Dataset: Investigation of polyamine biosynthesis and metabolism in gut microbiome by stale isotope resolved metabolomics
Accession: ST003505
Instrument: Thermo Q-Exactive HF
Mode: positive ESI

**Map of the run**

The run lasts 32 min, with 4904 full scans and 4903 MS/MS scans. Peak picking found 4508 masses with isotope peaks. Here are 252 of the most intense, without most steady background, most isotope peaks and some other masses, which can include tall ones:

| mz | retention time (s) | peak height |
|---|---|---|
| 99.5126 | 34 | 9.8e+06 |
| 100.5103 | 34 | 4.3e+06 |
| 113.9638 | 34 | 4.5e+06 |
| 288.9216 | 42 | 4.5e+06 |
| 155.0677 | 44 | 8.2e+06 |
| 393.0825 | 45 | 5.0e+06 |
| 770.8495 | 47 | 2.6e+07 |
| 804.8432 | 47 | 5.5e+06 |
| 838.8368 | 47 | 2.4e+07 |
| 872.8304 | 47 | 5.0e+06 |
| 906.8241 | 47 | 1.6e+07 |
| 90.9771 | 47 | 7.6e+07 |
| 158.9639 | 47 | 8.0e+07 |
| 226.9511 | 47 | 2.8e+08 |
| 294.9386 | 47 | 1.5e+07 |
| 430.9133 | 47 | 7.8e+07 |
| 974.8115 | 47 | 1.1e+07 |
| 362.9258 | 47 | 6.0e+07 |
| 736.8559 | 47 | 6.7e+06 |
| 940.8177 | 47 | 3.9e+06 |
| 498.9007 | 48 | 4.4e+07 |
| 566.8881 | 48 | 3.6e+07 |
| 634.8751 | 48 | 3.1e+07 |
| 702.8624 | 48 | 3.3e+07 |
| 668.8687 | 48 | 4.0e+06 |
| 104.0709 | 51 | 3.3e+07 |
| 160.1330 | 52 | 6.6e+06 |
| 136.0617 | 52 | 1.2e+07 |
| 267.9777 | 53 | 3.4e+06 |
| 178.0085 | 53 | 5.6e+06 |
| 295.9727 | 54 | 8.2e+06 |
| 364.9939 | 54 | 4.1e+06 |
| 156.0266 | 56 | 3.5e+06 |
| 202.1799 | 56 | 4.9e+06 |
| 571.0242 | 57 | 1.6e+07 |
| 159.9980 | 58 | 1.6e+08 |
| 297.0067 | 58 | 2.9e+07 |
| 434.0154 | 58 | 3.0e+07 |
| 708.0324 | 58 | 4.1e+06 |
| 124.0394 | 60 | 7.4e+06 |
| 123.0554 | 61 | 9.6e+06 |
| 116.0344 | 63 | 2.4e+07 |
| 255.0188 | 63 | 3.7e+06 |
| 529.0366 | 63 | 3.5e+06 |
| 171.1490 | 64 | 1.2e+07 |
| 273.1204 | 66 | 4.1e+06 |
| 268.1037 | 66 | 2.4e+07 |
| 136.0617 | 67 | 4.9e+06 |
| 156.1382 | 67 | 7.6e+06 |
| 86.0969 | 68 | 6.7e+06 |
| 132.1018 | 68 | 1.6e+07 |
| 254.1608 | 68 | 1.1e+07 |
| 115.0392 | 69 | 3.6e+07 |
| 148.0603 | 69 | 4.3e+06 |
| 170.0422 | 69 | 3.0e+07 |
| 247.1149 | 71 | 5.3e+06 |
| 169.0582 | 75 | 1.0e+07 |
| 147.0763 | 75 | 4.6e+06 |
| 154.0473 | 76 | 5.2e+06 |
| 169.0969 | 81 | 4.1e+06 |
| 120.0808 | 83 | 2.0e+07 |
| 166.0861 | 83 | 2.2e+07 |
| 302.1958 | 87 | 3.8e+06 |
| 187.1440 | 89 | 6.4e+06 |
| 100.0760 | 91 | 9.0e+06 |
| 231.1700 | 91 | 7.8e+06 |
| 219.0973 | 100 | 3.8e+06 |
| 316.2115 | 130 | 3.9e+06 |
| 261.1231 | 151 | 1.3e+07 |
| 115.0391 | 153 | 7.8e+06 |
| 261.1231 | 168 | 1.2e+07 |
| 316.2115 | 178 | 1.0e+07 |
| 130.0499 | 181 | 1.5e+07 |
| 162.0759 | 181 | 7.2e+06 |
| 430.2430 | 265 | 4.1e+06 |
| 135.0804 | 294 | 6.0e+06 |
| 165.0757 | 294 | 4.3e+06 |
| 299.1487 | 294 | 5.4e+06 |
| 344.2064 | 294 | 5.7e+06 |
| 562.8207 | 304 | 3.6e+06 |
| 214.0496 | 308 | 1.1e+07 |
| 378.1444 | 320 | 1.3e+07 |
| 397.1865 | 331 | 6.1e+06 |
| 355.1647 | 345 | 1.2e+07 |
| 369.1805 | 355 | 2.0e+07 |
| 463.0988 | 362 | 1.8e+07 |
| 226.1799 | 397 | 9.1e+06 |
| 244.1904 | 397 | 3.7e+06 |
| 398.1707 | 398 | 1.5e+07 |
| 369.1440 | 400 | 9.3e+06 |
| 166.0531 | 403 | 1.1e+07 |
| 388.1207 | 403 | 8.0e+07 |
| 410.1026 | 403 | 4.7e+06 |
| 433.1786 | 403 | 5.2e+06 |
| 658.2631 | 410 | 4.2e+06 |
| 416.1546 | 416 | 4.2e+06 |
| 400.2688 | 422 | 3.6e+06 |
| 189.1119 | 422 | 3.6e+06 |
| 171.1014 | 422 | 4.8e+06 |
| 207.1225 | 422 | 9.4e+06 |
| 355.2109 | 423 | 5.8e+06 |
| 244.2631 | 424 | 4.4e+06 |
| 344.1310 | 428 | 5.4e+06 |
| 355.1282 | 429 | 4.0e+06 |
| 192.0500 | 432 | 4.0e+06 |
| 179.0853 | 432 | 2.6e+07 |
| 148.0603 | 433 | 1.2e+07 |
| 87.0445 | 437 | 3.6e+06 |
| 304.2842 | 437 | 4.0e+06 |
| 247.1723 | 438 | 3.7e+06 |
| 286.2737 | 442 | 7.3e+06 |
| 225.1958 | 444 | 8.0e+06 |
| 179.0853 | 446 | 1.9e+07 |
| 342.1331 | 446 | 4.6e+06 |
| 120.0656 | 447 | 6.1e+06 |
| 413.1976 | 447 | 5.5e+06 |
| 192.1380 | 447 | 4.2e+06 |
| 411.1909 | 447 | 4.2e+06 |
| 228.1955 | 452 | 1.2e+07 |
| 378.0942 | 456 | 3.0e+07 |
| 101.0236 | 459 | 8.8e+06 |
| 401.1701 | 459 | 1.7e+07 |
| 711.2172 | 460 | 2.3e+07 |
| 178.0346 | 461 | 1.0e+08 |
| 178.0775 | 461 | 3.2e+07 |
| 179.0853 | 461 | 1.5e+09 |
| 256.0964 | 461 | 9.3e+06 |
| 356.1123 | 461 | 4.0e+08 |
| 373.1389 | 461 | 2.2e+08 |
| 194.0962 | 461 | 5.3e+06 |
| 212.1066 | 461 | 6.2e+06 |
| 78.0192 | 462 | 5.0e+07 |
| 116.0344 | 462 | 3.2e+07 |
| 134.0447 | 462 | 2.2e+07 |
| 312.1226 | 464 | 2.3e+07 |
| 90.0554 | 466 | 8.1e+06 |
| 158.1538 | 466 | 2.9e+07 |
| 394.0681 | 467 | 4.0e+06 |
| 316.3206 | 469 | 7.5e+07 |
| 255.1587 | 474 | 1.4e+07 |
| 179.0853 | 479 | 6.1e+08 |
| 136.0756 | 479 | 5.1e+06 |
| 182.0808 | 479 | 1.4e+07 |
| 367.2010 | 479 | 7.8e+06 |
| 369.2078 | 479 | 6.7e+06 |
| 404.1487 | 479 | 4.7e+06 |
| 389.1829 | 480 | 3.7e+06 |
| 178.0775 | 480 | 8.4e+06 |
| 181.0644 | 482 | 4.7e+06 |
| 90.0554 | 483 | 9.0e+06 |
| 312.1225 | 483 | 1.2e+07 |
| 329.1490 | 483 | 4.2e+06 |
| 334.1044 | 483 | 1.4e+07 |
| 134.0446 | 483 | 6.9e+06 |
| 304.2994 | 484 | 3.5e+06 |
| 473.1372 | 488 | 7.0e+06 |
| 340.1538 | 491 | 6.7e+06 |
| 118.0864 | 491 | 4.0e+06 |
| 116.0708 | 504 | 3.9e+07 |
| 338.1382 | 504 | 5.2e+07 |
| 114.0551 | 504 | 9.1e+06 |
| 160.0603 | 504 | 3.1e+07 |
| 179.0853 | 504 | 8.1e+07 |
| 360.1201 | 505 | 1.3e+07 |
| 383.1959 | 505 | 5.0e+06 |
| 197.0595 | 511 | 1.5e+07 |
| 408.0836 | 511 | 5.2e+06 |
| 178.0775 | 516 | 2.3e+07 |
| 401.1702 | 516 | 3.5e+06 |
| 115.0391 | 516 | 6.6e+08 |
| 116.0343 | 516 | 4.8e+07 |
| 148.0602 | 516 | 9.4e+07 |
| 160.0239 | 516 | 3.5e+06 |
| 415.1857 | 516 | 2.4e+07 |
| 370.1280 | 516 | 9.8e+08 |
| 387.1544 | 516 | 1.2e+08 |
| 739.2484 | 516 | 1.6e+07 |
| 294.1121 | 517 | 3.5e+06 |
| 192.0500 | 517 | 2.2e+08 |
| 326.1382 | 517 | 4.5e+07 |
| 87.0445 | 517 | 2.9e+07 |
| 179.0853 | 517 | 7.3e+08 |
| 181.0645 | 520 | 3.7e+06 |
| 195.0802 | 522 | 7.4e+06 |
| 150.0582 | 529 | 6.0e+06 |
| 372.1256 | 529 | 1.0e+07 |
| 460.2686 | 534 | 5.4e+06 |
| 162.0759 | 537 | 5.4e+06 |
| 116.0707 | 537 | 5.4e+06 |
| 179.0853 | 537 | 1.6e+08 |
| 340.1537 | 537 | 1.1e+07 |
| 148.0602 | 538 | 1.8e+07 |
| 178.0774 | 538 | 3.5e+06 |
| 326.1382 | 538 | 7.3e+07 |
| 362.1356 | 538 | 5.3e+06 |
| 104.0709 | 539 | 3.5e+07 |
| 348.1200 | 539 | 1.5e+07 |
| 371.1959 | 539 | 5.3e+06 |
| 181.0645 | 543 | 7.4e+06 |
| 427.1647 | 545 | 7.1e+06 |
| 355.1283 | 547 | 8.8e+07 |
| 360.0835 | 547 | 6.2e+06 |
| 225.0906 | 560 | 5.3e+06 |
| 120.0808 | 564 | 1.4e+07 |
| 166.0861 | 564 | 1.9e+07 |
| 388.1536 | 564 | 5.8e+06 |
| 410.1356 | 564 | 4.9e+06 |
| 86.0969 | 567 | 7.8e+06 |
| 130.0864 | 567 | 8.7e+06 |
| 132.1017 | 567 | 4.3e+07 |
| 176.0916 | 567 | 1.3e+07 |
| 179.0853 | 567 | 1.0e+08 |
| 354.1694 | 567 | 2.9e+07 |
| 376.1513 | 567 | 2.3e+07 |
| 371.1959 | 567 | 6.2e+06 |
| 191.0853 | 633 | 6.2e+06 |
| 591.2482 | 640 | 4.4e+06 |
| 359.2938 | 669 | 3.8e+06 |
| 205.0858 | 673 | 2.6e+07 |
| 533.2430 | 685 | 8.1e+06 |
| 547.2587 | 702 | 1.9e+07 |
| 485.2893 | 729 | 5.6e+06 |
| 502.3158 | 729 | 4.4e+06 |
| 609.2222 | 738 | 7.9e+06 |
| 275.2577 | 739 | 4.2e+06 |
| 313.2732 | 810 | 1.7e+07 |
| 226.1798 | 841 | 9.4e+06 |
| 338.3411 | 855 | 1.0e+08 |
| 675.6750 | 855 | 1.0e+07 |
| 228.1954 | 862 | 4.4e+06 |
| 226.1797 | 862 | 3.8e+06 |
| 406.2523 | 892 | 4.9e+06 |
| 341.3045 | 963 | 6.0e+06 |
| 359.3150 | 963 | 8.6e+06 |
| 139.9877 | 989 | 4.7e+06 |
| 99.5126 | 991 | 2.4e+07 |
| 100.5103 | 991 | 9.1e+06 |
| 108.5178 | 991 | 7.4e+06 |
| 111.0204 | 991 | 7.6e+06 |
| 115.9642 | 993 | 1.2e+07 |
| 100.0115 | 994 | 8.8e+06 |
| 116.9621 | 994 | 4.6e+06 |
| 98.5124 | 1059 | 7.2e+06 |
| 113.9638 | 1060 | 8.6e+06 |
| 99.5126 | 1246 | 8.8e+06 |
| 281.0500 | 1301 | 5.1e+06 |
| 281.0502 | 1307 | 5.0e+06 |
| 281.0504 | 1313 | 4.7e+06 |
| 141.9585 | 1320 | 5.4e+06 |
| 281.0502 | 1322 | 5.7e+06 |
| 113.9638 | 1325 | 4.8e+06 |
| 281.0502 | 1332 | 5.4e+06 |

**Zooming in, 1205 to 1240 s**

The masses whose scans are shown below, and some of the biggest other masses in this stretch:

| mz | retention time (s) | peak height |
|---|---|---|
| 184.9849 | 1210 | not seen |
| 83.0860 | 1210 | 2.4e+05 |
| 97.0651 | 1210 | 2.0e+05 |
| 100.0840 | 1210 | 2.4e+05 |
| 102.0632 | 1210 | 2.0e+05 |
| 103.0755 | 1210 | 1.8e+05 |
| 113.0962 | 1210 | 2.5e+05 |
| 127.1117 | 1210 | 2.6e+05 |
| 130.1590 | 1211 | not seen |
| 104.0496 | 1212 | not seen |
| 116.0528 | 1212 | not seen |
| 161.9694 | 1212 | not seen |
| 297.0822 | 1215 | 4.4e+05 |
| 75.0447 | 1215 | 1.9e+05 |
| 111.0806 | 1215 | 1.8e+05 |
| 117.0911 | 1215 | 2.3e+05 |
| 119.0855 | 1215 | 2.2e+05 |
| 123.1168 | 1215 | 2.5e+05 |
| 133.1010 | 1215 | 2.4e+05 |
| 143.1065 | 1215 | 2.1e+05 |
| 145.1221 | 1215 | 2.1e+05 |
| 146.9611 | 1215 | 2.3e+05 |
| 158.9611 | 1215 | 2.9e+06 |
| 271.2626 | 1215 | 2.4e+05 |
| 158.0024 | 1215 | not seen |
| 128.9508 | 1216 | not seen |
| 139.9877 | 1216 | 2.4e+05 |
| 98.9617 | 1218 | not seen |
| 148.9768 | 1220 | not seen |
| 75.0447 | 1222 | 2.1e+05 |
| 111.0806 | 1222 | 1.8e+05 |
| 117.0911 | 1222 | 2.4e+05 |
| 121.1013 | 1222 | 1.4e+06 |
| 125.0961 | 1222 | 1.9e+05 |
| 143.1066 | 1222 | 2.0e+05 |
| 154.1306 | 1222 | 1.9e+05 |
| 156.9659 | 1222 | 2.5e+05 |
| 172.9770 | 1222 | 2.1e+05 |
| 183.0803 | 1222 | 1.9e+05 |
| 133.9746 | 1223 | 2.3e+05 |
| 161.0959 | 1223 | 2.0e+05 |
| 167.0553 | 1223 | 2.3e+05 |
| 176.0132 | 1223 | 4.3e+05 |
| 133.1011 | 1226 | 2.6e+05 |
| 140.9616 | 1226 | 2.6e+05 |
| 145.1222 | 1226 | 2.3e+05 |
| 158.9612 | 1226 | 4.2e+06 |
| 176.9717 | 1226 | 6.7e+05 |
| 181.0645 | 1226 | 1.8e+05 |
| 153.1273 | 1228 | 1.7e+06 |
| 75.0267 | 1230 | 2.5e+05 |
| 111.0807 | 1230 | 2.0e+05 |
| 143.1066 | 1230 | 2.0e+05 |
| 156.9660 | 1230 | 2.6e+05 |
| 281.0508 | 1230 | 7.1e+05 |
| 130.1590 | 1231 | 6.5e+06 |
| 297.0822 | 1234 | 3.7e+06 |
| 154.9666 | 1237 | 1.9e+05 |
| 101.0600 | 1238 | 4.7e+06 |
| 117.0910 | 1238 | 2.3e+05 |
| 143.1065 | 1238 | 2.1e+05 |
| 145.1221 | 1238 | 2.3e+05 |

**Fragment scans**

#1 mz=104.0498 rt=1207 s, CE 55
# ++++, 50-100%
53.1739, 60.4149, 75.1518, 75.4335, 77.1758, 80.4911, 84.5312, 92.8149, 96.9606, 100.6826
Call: Ion formula probably C7H6N+. A better scan would help confirm this. Much of the strong signal is not assigned to this ion.

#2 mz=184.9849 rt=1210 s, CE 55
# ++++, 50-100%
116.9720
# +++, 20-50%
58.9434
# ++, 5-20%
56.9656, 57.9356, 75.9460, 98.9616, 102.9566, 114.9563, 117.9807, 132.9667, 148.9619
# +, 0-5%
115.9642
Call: Reads as inorganic or metal-containing ion. (p = 0.80)

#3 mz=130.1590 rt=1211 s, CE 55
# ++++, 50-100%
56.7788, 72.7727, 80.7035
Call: Ion formula probably C8H20N+. A better scan would help confirm this. Much of the strong signal is not assigned to this ion.

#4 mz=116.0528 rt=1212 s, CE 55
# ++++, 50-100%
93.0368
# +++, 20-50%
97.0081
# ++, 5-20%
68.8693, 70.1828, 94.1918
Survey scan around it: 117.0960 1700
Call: Probably not a sample metabolite as such: aluminium adduct ion, AlC3H9N2O+. A better scan would help confirm this. (p = 0.68)

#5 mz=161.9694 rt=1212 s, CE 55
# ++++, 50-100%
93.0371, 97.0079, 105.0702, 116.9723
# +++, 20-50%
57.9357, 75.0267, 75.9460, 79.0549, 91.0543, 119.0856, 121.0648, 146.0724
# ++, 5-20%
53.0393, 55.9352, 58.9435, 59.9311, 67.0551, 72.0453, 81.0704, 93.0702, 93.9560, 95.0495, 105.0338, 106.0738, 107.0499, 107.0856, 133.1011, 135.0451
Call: Unassigned.

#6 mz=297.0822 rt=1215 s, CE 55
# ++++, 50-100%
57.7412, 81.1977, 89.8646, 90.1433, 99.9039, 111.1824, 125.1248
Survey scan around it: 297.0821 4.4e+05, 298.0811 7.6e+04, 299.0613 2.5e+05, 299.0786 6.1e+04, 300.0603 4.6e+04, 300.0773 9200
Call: Reads as siloxane background ion. A better scan would help confirm this. (p = 0.93)

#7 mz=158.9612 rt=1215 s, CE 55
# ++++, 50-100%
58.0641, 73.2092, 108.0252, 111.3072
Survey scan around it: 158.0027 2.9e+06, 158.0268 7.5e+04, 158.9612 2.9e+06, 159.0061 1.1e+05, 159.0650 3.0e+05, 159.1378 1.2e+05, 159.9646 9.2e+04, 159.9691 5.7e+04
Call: Reads as inorganic or metal-containing ion. A better scan would help confirm this. (p = 0.78)

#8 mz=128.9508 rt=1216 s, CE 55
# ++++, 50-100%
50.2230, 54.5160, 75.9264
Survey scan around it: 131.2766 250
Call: Probably not a sample metabolite as such: iron adduct ion, FeC2H3NO2+. A better scan would help confirm this. (p = 0.95)

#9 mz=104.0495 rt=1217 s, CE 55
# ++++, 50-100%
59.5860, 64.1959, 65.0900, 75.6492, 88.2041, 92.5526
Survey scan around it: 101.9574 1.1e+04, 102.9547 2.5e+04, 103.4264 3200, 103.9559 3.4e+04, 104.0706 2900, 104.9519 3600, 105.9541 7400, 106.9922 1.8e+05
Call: Ion formula probably C7H6N+. A better scan would help confirm this. Much of the strong signal is not assigned to this ion.

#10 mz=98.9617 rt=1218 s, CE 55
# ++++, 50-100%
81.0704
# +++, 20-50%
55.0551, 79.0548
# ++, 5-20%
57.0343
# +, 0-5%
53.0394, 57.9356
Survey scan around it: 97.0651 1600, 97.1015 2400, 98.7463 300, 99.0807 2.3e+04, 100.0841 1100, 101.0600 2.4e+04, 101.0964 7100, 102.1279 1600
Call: Unassigned.

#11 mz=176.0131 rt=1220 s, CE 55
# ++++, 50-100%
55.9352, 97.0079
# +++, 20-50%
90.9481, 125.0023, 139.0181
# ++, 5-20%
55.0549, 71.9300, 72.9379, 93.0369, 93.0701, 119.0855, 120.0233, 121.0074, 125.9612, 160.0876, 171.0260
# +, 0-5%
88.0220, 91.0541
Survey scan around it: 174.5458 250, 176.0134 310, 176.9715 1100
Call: Probably not a sample metabolite as such: iron adduct ion, FeC5H12O3+. (p = 0.80)

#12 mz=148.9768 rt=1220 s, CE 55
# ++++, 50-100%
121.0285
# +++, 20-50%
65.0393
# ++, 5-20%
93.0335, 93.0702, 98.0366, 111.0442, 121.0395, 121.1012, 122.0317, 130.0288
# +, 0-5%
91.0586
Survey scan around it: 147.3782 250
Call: Not annotated.

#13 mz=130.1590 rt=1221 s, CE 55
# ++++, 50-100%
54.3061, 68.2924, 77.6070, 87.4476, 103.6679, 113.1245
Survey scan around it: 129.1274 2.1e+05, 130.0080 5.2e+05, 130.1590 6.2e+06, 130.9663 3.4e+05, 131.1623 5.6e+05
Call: Ion formula C8H20N+; adduct and structure open. A better scan would help confirm this. Much of the strong signal is not assigned to this ion.

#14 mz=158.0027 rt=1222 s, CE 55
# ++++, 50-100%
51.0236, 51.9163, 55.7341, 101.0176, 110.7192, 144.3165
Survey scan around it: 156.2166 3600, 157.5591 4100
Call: Reads as inorganic or metal-containing ion. A better scan would help confirm this. (p = 0.74)

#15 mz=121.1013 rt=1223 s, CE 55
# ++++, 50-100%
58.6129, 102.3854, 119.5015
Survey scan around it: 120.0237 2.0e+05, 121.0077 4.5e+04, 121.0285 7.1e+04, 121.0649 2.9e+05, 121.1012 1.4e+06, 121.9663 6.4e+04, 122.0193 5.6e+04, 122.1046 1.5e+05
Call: Ion formula C9H13+; adduct and structure open. A better scan would help confirm this. Much of the strong signal is not assigned to this ion.

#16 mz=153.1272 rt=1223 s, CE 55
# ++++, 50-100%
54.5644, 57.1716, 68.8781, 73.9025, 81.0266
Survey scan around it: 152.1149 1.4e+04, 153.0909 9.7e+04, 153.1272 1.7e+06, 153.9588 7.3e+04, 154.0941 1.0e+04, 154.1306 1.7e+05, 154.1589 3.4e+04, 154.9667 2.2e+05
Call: Ion formula probably C10H17O+. Much of the strong signal is not assigned to this ion.

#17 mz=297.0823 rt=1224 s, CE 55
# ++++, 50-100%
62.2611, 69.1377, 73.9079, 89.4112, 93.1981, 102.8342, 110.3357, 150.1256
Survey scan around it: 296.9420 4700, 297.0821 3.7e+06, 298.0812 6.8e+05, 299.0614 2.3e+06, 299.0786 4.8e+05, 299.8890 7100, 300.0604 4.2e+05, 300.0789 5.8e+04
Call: Reads as siloxane background ion. A better scan would help confirm this. (p = 0.93)

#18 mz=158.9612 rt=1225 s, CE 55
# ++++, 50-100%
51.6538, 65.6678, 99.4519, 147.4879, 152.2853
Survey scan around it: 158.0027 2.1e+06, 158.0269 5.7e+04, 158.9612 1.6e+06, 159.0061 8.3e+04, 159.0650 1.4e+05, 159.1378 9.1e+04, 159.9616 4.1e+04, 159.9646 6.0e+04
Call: Reads as inorganic or metal-containing ion. A better scan would help confirm this. (p = 0.78)

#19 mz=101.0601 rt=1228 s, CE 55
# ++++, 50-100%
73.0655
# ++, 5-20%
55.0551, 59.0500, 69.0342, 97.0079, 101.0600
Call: Neutral losses: CO to 73.0655, CH4O to 69.0342, C2H2O to 59.0500.

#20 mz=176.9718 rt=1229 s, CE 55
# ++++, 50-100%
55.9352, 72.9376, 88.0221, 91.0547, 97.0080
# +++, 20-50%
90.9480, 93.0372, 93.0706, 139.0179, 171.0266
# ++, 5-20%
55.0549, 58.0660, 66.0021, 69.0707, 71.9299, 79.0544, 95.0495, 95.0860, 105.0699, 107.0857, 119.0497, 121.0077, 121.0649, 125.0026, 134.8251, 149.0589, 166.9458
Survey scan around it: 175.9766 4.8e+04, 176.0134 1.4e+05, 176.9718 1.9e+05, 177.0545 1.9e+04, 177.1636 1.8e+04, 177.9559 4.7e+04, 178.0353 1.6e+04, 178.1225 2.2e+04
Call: Not annotated.

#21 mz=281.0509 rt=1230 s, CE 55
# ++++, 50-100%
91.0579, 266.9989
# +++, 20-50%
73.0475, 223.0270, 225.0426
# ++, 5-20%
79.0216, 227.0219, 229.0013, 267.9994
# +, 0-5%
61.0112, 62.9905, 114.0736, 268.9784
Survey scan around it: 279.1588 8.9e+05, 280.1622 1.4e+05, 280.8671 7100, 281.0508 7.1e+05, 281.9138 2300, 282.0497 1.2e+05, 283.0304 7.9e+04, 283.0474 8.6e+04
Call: Reads as siloxane background ion. (p = 0.95)

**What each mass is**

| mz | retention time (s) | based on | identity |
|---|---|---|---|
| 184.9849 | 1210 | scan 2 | probably an inorganic or metal-containing ion (not in the survey scan, so doubtful) |
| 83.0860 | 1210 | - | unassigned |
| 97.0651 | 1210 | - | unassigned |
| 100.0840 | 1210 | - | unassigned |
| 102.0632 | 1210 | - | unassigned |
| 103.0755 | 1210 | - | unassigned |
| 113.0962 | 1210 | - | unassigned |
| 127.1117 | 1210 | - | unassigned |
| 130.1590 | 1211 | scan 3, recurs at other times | tentatively C8H20N+ (the spectrum may be mixed) (not in the survey scan, so doubtful) (perhaps background, or a peak's tail) |
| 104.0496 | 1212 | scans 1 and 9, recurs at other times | tentatively C7H6N+ (the spectrum may be mixed) (not in the survey scan, so doubtful) (perhaps background, or a peak's tail) |
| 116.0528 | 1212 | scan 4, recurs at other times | probably an aluminium adduct ion (not in the survey scan, so doubtful) (perhaps background, or a peak's tail) |
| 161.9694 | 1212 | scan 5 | unassigned |
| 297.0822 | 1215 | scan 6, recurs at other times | probably a siloxane background ion (perhaps background, or a peak's tail) |
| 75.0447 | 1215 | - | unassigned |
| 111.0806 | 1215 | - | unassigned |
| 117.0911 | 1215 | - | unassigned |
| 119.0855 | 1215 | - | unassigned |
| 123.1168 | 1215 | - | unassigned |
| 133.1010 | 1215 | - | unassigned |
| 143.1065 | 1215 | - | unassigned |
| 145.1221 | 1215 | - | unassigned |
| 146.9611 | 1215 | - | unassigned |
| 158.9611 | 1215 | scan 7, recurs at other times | probably an inorganic or metal-containing ion (perhaps background, or a peak's tail) |
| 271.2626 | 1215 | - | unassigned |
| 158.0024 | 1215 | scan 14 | probably an inorganic or metal-containing ion (not in the survey scan, so doubtful) |
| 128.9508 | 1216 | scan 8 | probably an iron adduct ion (not in the survey scan, so doubtful) |
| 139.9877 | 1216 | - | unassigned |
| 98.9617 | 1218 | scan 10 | unassigned |
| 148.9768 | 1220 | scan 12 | unassigned |
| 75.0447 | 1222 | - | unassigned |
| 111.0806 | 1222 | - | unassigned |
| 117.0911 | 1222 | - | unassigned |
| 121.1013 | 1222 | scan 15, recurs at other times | probably C9H13+ (the spectrum may be mixed) (perhaps background, or a peak's tail) |
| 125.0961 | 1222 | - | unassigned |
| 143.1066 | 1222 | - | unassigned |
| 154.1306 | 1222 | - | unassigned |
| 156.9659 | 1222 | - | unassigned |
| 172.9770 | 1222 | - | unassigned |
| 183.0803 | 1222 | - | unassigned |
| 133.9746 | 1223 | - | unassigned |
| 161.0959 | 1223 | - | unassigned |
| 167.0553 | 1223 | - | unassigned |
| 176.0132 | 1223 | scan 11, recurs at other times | probably an iron adduct ion (perhaps background, or a peak's tail) |
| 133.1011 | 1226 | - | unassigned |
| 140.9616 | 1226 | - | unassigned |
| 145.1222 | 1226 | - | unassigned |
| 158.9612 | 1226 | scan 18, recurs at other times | probably an inorganic or metal-containing ion (perhaps background, or a peak's tail) |
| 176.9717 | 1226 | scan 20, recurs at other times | unassigned (perhaps background, or a peak's tail) |
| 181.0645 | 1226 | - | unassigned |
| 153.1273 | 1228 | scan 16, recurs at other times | tentatively C10H17O+ (the spectrum may be mixed) (perhaps background, or a peak's tail) |
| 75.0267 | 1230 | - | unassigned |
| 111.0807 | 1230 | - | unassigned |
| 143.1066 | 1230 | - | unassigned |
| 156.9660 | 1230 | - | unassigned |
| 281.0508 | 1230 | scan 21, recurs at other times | probably a siloxane background ion (perhaps background, or a peak's tail) |
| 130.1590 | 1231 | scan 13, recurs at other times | probably C8H20N+ (the spectrum may be mixed) (perhaps background, or a peak's tail) |
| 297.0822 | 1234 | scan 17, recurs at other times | probably a siloxane background ion (perhaps background, or a peak's tail) |
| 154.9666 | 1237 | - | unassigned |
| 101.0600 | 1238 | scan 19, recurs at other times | unassigned (perhaps background, or a peak's tail) |
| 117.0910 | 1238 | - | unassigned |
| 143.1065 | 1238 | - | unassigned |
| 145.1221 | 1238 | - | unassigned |